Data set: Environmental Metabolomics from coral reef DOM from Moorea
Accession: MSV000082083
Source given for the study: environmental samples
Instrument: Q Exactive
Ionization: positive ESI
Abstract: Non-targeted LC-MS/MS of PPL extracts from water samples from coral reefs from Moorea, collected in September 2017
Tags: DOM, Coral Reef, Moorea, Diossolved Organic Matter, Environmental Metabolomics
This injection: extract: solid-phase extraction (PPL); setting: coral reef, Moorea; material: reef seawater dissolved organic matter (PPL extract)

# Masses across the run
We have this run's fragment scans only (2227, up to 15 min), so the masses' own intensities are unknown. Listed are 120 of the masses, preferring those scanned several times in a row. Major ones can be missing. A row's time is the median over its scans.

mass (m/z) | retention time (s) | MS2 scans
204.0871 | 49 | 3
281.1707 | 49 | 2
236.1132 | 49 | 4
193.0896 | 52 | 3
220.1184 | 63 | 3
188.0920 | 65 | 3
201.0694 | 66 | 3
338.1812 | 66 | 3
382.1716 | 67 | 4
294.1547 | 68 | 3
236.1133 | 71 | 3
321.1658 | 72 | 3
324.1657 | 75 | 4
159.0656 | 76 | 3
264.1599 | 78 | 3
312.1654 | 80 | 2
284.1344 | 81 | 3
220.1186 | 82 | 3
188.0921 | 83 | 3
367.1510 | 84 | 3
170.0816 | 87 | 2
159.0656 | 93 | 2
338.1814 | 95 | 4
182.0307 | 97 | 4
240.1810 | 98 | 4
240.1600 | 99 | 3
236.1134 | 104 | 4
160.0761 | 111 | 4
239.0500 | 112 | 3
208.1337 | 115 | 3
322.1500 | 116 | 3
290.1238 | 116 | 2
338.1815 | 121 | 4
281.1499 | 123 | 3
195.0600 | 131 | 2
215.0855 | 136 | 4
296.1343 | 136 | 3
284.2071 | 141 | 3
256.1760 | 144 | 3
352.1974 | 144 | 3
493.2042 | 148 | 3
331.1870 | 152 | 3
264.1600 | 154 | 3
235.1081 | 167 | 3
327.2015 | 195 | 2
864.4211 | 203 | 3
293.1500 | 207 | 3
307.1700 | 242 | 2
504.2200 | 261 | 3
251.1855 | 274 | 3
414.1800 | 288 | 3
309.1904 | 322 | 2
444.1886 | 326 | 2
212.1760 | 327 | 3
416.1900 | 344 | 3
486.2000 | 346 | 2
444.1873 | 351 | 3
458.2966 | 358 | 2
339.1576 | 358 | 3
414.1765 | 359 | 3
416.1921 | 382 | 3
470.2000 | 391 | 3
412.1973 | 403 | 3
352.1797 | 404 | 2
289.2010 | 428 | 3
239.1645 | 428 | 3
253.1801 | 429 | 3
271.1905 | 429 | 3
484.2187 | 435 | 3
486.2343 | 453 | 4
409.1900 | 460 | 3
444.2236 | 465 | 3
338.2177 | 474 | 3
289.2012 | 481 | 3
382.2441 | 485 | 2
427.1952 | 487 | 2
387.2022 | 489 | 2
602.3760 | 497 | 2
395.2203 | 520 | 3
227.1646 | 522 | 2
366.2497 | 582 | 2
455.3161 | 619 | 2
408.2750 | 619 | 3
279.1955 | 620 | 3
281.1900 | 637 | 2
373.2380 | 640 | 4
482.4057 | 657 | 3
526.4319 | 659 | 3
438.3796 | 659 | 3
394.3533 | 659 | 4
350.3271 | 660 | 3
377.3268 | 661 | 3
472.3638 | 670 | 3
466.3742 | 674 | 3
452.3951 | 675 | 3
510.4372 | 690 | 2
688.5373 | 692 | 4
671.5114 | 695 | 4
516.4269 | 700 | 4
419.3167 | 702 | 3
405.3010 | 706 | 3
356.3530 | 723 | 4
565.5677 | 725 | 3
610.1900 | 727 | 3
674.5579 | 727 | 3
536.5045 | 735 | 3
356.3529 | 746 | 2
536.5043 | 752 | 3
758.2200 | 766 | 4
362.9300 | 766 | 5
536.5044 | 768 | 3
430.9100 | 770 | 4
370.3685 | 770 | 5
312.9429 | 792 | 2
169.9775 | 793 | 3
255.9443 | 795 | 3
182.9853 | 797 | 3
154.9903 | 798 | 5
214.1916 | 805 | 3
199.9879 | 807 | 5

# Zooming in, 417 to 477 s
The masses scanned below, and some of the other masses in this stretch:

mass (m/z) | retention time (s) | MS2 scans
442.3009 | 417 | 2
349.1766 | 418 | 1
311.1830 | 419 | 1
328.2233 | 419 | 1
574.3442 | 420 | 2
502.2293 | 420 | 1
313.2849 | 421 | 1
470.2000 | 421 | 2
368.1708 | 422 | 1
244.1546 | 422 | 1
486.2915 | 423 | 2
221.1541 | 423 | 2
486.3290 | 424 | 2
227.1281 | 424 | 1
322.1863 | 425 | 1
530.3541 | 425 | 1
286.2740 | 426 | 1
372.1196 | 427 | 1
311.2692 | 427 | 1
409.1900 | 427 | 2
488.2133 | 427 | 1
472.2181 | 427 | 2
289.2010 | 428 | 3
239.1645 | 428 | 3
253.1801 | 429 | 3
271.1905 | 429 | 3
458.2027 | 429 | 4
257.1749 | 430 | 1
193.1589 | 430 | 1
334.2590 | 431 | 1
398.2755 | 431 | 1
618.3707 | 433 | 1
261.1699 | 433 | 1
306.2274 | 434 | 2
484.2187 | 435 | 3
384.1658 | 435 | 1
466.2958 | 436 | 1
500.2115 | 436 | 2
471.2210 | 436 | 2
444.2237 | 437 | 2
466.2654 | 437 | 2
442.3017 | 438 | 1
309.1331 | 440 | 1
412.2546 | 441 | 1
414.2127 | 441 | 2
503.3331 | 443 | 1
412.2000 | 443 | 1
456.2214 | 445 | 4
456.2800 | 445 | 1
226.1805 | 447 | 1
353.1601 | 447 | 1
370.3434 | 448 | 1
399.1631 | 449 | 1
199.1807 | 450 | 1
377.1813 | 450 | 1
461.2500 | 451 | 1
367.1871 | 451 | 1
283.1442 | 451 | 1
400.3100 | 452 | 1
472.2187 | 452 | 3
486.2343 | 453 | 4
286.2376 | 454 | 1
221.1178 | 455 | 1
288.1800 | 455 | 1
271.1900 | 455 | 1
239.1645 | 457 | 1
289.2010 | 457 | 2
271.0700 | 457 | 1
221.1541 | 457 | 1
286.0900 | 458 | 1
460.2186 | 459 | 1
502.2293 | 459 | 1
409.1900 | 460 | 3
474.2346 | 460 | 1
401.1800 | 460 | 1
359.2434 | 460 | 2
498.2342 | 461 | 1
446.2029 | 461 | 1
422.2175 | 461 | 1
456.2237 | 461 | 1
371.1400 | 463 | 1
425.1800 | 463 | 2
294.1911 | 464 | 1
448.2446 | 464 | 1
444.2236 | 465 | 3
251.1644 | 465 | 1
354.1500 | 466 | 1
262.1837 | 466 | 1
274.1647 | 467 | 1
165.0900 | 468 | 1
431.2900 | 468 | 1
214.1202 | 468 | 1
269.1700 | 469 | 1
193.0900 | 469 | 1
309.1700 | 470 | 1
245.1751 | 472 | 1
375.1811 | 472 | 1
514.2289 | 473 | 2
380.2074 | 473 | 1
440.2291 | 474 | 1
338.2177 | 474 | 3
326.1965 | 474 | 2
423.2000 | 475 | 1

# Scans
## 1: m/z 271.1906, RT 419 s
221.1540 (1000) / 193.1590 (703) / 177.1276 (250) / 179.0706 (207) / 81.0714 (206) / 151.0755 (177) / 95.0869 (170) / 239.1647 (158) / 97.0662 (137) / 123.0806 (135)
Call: Losses from the precursor: CH4O to 239.1647. Assigned product ions: 221.1540 C14H21O2+, 193.1590 C13H21O+. Ion C15H27O4+, likely [M+H]+ of C15H26O4; structure open. (p = 0.84)

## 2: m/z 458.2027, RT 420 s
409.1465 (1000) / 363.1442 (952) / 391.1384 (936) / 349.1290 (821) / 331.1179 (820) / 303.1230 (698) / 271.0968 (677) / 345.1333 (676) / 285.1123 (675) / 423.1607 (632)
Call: Assigned ions: 391.1384 C20H23O8+, 363.1442 C19H23O7+. Ion C21H32NO10+, likely [M+NH4]+ of C21H28O10; structure open. (p = 0.97)

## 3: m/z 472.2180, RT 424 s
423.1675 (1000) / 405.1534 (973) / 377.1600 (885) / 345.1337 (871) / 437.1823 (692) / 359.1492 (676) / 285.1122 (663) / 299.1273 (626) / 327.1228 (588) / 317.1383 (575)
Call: Assigned product ions: 437.1823 C22H29O9+, 377.1600 C20H25O7+, 359.1492 C20H23O6+, 345.1337 C19H21O6+, 327.1228 C19H19O5+. Composition C22H34NO10+; not identified further. (p = 0.99)

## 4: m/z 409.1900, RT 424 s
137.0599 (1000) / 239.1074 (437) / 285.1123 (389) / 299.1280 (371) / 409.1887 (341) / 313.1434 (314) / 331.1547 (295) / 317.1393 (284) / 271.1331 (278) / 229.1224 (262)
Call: Probably not a sample metabolite as such: calcium adduct ion, CaC18H31N3O5+. (p = 0.70)

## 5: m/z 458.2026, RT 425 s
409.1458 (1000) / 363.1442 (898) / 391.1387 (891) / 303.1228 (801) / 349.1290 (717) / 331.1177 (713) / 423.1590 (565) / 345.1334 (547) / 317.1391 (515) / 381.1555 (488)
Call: Ion C21H32NO10+, likely [M+NH4]+ of C21H28O10; structure open. (p = 0.98)

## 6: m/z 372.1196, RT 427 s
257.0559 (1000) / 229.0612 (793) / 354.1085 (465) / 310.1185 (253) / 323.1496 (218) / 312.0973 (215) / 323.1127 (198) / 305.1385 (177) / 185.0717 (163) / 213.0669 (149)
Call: Losses from the precursor: H2O to 354.1085, C2H4O2 to 312.0973. Tentative formulas, best first: C18H18N3O6+ 0.86. Top candidate: [M+H]+ of C18H17N3O6. Under C18H18N3O6+: fragments: 354.1085 C18H16N3O5+, 310.1185 C17H16N3O3+, 257.0559 C13H9N2O4+, 229.0612 C12H9N2O3+. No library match.

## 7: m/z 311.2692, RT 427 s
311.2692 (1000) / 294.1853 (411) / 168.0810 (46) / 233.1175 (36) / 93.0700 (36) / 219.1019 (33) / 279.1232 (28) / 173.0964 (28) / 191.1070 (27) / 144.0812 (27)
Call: By mass alone: 93.0700 C7H9+. Formula: undetermined. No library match.

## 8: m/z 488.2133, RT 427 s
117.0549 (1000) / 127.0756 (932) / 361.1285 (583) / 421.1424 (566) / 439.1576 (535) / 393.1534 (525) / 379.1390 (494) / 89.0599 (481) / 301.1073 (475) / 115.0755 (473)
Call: Peaks explained: 127.0756 C7H11O2+, 117.0549 C5H9O3+. Ion C22H34NO11+, likely [M+NH4]+ of C22H30O11; structure open.

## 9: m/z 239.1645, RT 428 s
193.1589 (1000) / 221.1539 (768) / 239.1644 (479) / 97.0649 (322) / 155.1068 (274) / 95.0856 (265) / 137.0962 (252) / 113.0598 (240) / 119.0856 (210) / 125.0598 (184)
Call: Fragment formulas: 221.1539 C14H21O2+, 193.1589 C13H21O+, 97.0649 C6H9O+. Composition C14H23O3+; not identified further. (p = 1.00)

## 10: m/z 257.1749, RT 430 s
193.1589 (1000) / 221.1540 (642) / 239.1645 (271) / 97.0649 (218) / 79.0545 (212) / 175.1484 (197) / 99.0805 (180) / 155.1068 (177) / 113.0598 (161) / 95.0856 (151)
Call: Peaks explained: 239.1645 C14H23O3+, 221.1540 C14H21O2+, 193.1589 C13H21O+, 175.1484 C13H19+, 97.0649 C6H9O+, 79.0545 C6H7+. Composition C14H25O4+; not identified further. (p = 1.00)

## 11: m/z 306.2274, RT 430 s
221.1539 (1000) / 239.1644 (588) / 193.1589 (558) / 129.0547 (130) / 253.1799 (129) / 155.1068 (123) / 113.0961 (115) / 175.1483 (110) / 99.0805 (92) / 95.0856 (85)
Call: Ion C15H32NO5+, likely [M+NH4]+ of C15H28O5; structure open. (p = 0.96)

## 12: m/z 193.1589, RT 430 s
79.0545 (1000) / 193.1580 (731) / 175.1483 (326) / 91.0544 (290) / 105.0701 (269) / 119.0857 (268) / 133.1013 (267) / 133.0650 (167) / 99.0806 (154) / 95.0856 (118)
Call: Fragments: 175.1483 C13H19+, 133.1013 C10H13+, 119.0857 C9H11+, 105.0701 C8H9+, 91.0544 C7H7+, 79.0545 C6H7+. Composition C13H21O+; not identified further. (p = 1.00)

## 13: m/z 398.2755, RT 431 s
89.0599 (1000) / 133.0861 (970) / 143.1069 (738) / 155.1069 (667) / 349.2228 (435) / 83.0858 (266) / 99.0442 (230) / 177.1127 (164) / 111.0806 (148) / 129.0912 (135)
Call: Fragments: 143.1069 C8H15O2+, 133.0861 C6H13O3+, 89.0599 C4H9O2+. Ion C18H40NO8+, likely [M+NH4]+ of C18H36O8; structure open. (p = 0.99)

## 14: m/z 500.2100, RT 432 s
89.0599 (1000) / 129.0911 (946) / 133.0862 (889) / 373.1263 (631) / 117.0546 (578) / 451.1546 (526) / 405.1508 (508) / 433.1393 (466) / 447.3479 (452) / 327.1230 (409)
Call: By mass alone: 133.0862 C6H13O3+, 129.0911 C7H13O2+, 117.0546 C5H9O3+, 89.0599 C4H9O2+. Often a marker: 133.0862 (polyethylene glycol unit), 89.0599 (polyethylene glycol unit); isomers are possible. Formula: undetermined. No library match.

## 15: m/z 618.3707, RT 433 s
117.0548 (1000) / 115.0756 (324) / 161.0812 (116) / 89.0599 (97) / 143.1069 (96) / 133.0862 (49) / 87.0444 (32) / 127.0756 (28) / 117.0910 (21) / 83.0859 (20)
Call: Fragment formulas: 161.0812 C7H13O4+, 143.1069 C8H15O2+, 133.0862 C6H13O3+, 117.0548 C5H9O3+, 115.0756 C6H11O2+, 89.0599 C4H9O2+. Ion C27H56NO14+, likely [M+NH4]+ of C27H52O14; structure open. (p = 0.93).
Ranked candidates for C27H52O14 [M+NH4]+: C=COCCOCCOCCOCCOCCOCCOCCOCCOCCOCCOCCOCC(=O)OC: 27% | C=COCCOCCOCCOCCOCCOCCOCCOCCOCCOCCOCCOCCC(=O)O: 8% | CCCC(=O)OCCOCCOCCOCCOCCOCCOCCOCCOCCOCCOCC(=O)OC: 5% | something else: 60%

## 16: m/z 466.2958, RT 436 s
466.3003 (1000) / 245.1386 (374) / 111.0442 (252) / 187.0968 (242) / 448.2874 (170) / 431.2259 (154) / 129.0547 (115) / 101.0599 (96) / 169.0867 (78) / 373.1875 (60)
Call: By mass alone: 129.0547 C6H9O3+, 111.0442 C6H7O2+, 101.0599 C5H9O2+. Formula: undetermined. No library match.

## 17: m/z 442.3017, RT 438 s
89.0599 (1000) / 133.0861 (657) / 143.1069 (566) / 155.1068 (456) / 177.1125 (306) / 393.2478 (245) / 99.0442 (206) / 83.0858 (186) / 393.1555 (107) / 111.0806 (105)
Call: Assigned product ions: 143.1069 C8H15O2+, 133.0861 C6H13O3+, 89.0599 C4H9O2+. Ion C20H44NO9+, likely [M+NH4]+ of C20H40O9; structure open. (p = 0.99)

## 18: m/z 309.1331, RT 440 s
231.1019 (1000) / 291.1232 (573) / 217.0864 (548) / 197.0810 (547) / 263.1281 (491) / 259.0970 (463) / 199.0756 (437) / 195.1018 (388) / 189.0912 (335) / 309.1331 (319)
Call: Fragments: 291.1232 C16H19O5+, 231.1019 C14H15O3+, 217.0864 C13H13O3+. Ion C16H21O6+, likely [M+H]+ of C16H20O6; structure open. (p = 0.97) Likely class: Prenol lipids.

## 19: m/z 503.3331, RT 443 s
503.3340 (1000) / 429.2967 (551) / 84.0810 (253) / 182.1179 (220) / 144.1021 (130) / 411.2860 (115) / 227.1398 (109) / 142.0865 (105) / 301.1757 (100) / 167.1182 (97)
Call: Assigned ions: 429.2967 C22H41N2O6+, 411.2860 C22H39N2O5+, 227.1398 C11H19N2O3+, 182.1179 C10H16NO2+, 144.1021 C7H14NO2+, 84.0810 C5H10N+. Ion C25H47N2O8+, likely [M+H]+ of C25H46N2O8; structure open. (p = 0.95) Likely class: Carboxylic acids and derivatives.

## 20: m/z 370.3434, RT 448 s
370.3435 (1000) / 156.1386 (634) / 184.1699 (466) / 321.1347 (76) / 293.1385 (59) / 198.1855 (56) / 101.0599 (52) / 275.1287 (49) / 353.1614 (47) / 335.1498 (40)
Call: Assigned product ions: 198.1855 C12H24NO+, 184.1699 C11H22NO+, 156.1386 C9H18NO+, 101.0599 C5H9O2+. Ion C21H44N3O2+, likely [M+H]+ of C21H43N3O2; structure open. (p = 0.82)

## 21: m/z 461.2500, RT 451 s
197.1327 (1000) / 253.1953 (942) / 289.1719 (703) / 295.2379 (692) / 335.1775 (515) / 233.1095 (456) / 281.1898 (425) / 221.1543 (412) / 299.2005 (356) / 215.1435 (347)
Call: Ion C21H37N2O9+, likely [M+H]+ of C21H36N2O9; structure open. A better scan would help confirm this. (p = 0.76)

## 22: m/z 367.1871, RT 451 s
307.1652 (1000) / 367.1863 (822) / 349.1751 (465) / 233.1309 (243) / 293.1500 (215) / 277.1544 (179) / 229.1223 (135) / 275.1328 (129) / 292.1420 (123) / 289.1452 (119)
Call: Probably not a sample metabolite as such: calcium adduct ion, CaC15H32N2O4Na+. (p = 0.53)

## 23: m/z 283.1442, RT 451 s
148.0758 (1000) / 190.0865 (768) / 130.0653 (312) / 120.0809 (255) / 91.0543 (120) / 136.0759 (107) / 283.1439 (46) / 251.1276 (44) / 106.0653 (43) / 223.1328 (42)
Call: Peaks explained: 190.0865 C11H12NO2+, 148.0758 C9H10NO+. Ion C17H19N2O2+, likely [M+H]+ of C17H18N2O2; structure open. (p = 0.97).
Ranked candidates for C17H18N2O2 [M+H]+: N-phenyl-3-[(2-phenylacetyl)amino]propanamide, O=C(Cc1ccccc1)NCCC(=O)Nc1ccccc1: 6% | Nc1ccccc1C(=O)CCNC(=O)Cc1ccccc1 (in silico): 4% | something else: 90%

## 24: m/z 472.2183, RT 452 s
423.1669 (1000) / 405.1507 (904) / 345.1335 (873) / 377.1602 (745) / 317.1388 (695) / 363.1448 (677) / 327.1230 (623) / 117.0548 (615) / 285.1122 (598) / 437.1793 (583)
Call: Fragment formulas: 377.1602 C20H25O7+, 363.1448 C19H23O7+, 345.1335 C19H21O6+, 327.1230 C19H19O5+, 117.0548 C5H9O3+. Composition C22H34NO10+; not identified further.

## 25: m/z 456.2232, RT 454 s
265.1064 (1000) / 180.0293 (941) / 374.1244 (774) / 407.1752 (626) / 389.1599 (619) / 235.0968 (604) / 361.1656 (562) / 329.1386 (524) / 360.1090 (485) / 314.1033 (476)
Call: Fragment formulas: 389.1599 C21H25O7+, 361.1656 C20H25O6+, 329.1386 C19H21O5+, 235.0968 C13H15O4+, 180.0293 C8H6NO4+. Composition C22H34NO9+; not identified further.

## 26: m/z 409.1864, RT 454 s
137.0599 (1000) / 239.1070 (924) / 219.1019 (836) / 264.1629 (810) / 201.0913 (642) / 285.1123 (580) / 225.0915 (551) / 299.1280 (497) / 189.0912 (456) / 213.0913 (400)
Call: Assigned product ions: 219.1019 C13H15O3+, 137.0599 C8H9O2+. Ion formula probably C21H29O8+. (p = 0.81)

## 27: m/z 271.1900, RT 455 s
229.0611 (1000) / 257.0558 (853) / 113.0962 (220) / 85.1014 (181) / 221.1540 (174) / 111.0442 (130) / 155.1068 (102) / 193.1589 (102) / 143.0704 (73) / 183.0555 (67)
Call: Assigned product ions: 221.1540 C14H21O2+, 113.0962 C7H13O+, 111.0442 C6H7O2+, 85.1014 C6H13+. Ion C15H27O4+, likely [M+H]+ of C15H26O4; structure open. Much of the strong signal is not assigned to this ion.

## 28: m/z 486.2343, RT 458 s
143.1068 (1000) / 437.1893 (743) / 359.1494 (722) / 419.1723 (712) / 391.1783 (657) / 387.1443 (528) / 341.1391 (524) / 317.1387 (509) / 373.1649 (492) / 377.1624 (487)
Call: Assigned ions: 387.1443 C21H23O7+, 359.1494 C20H23O6+, 143.1068 C8H15O2+. Composition C23H36NO10+; not identified further.

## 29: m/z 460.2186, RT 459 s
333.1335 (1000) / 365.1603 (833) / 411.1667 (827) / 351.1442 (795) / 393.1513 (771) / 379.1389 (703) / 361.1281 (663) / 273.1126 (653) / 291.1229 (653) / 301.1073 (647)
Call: Fragment formulas: 365.1603 C19H25O7+, 333.1335 C18H21O6+. Ion C21H34NO10+, likely [M+NH4]+ of C21H30O10; structure open. (p = 0.90)

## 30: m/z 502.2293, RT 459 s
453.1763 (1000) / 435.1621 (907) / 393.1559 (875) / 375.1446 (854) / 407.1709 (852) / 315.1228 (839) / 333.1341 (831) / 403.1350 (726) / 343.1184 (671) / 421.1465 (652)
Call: Probably not a sample metabolite as such: calcium adduct ion, CaC18H39N4O8Na+. (p = 0.50)

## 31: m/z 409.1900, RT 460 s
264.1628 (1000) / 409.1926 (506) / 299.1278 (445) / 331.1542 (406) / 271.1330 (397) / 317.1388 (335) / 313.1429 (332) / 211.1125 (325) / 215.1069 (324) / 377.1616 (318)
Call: Probably not a sample metabolite as such: calcium adduct ion, CaC17H36NO5Cl+. (p = 0.66)

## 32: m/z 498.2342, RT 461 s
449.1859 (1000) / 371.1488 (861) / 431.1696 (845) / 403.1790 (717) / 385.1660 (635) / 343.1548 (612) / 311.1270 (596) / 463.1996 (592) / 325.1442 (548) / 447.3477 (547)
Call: Fragment formulas: 431.1696 C23H27O8+, 385.1660 C22H25O6+, 371.1488 C21H23O6+. Ion C24H36NO10+, likely [M+NH4]+ of C24H32O10; structure open.

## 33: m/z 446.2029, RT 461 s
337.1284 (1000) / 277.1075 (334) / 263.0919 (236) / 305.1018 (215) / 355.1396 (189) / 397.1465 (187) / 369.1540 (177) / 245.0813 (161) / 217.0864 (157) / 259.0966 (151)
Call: Losses from the precursor: C3H9NO2 to 355.1396. Fragments: 369.1540 C18H25O8+, 355.1396 C17H23O8+, 337.1284 C17H21O7+, 245.0813 C14H13O4+, 217.0864 C13H13O3+. Ion C20H32NO10+, likely [M+NH4]+ of C20H28O10; structure open. (p = 0.70)

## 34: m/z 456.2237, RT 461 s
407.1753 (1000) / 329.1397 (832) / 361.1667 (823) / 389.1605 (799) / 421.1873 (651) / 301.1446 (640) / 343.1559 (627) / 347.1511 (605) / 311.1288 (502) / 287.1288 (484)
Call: Losses from the precursor: H2O + NH3 to 421.1873. Fragments: 421.1873 C22H29O8+, 389.1605 C21H25O7+, 329.1397 C19H21O5+. Composition C22H34NO9+; not identified further.

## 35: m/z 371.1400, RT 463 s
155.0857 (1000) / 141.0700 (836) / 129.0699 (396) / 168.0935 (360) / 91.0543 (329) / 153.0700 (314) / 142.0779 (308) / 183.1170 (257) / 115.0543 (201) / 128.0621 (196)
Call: By mass alone: 155.0857 C12H11+, 141.0700 C11H9+, 129.0699 C10H9+, 115.0543 C9H7+, 91.0543 C7H7+. Often a marker: 91.0543 (benzyl or tropylium); isomers are possible. Tentative formulas, best first: C23H19N2O3+ 0.32. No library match.

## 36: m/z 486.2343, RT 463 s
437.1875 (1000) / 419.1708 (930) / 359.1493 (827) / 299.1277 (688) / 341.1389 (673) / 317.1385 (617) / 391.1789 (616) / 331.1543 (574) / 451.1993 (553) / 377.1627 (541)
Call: Peaks explained: 419.1708 C22H27O8+, 359.1493 C20H23O6+, 341.1389 C20H21O5+. Composition C23H36NO10+; not identified further.

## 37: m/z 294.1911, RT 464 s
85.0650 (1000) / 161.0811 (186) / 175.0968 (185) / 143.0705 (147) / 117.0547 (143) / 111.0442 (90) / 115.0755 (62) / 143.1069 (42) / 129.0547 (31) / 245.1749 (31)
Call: Tentative formulas, best first: C13H28NO6+ 0.80. Top candidate: [M+NH4]+ of C13H24O6. Under C13H28NO6+: peaks explained: 175.0968 C8H15O4+, 161.0811 C7H13O4+, 143.0705 C7H11O3+, 85.0650 C5H9O+. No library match.

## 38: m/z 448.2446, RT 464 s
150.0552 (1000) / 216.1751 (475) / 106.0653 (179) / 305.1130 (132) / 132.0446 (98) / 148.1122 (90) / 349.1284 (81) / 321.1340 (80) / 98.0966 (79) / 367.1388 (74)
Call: By mass alone: 148.1122 C10H14N+, 106.0653 C7H8N+, 98.0966 C6H12N+. Tentative formulas, best first: C23H34N3O6+ 0.49. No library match.

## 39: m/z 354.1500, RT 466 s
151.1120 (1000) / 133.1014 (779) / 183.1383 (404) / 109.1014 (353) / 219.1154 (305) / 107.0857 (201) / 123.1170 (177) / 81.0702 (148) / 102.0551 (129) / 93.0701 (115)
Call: By mass alone: 151.1120 C10H15O+, 133.1014 C10H13+, 123.1170 C9H15+, 109.1014 C8H13+, 107.0857 C8H11+. Tentative formulas, best first: C21H21FNO3+ 0.18. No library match.

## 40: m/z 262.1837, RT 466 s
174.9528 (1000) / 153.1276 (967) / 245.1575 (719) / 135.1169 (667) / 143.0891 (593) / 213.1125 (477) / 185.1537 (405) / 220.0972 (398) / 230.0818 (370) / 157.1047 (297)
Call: Losses from the precursor: NH3 to 245.1575. Formula: undetermined. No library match.

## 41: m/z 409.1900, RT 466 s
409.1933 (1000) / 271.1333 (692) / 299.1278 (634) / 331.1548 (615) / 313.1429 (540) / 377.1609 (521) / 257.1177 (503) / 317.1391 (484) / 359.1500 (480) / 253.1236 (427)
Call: Probably not a sample metabolite as such: calcium adduct ion, CaC17H36NO5Cl+. (p = 0.80)

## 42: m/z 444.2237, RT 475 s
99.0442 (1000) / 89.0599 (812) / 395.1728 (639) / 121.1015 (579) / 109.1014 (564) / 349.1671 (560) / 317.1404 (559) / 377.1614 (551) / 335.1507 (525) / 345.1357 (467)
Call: Fragments: 121.1015 C9H13+, 109.1014 C8H13+, 99.0442 C5H7O2+, 89.0599 C4H9O2+. Composition C21H34NO9+; not identified further.

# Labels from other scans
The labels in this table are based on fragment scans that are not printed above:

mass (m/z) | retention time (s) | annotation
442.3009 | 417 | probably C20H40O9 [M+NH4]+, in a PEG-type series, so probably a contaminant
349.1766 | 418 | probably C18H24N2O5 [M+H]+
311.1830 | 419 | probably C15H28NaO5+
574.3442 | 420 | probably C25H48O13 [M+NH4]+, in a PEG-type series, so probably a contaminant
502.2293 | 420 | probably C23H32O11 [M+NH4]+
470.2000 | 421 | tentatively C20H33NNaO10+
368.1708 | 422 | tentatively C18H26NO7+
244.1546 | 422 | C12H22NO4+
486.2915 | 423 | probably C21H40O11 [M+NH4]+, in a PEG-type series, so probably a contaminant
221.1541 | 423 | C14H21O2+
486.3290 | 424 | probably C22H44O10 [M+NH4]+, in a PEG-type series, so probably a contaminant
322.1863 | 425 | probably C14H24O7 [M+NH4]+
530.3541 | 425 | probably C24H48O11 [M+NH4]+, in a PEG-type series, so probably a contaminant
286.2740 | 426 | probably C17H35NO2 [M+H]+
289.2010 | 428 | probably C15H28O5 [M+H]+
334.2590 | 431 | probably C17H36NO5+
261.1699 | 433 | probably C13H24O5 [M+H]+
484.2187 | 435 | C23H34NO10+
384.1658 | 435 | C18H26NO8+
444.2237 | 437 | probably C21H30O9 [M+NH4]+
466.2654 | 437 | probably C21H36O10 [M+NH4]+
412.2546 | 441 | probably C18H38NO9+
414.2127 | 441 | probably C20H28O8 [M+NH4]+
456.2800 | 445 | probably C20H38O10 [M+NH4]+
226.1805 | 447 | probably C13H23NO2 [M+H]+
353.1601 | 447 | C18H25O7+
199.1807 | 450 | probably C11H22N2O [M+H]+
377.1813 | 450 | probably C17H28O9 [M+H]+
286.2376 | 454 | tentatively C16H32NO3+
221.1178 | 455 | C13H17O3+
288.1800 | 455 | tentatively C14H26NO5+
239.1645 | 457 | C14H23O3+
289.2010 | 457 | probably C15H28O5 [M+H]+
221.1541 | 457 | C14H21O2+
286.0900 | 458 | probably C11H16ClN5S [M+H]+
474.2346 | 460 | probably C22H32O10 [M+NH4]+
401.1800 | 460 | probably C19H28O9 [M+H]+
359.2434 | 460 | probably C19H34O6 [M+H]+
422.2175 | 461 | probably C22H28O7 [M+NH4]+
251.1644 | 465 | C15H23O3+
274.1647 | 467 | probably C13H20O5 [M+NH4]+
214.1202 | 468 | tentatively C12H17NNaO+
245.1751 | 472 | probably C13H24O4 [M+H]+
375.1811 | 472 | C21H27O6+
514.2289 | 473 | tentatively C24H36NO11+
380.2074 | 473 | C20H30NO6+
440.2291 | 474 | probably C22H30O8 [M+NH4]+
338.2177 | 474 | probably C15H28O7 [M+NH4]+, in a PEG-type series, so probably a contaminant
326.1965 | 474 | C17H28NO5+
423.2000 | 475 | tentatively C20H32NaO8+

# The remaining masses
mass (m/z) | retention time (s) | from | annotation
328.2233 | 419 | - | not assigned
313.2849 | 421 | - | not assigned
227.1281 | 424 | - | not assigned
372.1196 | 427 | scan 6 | not assigned
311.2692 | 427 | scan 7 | not assigned
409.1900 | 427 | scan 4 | probably a calcium adduct ion
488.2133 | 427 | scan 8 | probably C22H30O11 [M+NH4]+
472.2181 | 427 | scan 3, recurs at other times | C22H34NO10+ (perhaps background, or a peak's tail)
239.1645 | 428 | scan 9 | C14H23O3+
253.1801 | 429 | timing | probably [M+H-2H2O]+ of the molecule that gives 289.2010 (C15H28O5)
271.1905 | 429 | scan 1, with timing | probably [M+H-H2O]+ of the molecule that gives 306.2274 (C15H28O5)
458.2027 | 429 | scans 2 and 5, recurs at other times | probably C21H28O10 [M+NH4]+ (perhaps background, or a peak's tail)
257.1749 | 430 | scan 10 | C14H25O4+
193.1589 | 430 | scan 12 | C13H21O+
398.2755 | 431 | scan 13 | probably C18H36O8 [M+NH4]+, in a PEG-type series, so probably a contaminant
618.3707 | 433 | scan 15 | probably C27H52O14 [M+NH4]+
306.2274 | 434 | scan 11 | probably C15H28O5 [M+NH4]+
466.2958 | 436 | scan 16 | not assigned
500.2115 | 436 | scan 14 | not assigned
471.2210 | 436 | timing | probably [M+Na]+ of the molecule that gives 466.2654 (C21H36O10)
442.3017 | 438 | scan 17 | probably C20H40O9 [M+NH4]+, in a PEG-type series, so probably a contaminant
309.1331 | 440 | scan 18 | probably C16H20O6 [M+H]+
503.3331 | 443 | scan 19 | probably C25H46N2O8 [M+H]+
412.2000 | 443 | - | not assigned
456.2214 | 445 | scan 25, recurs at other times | probably C22H34NO9+ (perhaps background, or a peak's tail)
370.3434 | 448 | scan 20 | probably C21H43N3O2 [M+H]+
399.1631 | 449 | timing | probably [M+Na]+ of the molecule that gives 377.1813 (C17H28O9)
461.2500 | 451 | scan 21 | probably C21H36N2O9 [M+H]+
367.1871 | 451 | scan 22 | probably a calcium adduct ion
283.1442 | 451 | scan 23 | probably C17H18N2O2 [M+H]+
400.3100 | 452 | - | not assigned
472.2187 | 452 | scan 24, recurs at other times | probably C22H34NO10+ (perhaps background, or a peak's tail)
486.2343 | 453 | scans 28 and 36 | probably C23H36NO10+
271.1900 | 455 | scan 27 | probably C15H26O4 [M+H]+ (the spectrum may be mixed)
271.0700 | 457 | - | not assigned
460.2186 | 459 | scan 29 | probably C21H30O10 [M+NH4]+
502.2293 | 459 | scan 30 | probably a calcium adduct ion
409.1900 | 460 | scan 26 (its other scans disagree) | tentatively C21H29O8+
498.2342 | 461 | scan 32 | probably C24H32O10 [M+NH4]+
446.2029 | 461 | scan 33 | probably C20H28O10 [M+NH4]+
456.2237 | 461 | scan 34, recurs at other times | probably C22H34NO9+ (perhaps background, or a peak's tail)
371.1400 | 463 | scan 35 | not assigned
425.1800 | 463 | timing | probably [M+H-H2O]+ of the molecule that gives 460.2186 (C21H30O10)
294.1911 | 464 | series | probably a PEG-type polymer or detergent, one of a series 44.026 Da apart in neutral mass
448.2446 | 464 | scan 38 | not assigned
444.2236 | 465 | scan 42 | probably C21H34NO9+
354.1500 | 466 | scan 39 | not assigned
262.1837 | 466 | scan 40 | not assigned
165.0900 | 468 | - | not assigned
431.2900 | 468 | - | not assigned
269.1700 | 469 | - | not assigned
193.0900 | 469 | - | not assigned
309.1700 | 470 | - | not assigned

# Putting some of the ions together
- At 428 s, 2 masses probably come from one molecule, C15H28O5: 289.2010 [M+H]+ and 253.1801 [M+H-2H2O]+.
- At 434 s, 2 masses probably come from one molecule, C15H28O5: 306.2274 [M+NH4]+ and 271.1905 [M+H-H2O]+.
- At 437 s, 2 masses probably come from one molecule, C21H36O10: 466.2654 [M+NH4]+ and 471.2210 [M+Na]+.
- At 450 s, 2 masses probably come from one molecule, C17H28O9: 377.1813 [M+H]+ and 399.1631 [M+Na]+.
- At 459 s, 2 masses probably come from one molecule, C21H30O10: 460.2186 [M+NH4]+ and 425.1800 [M+H-H2O]+.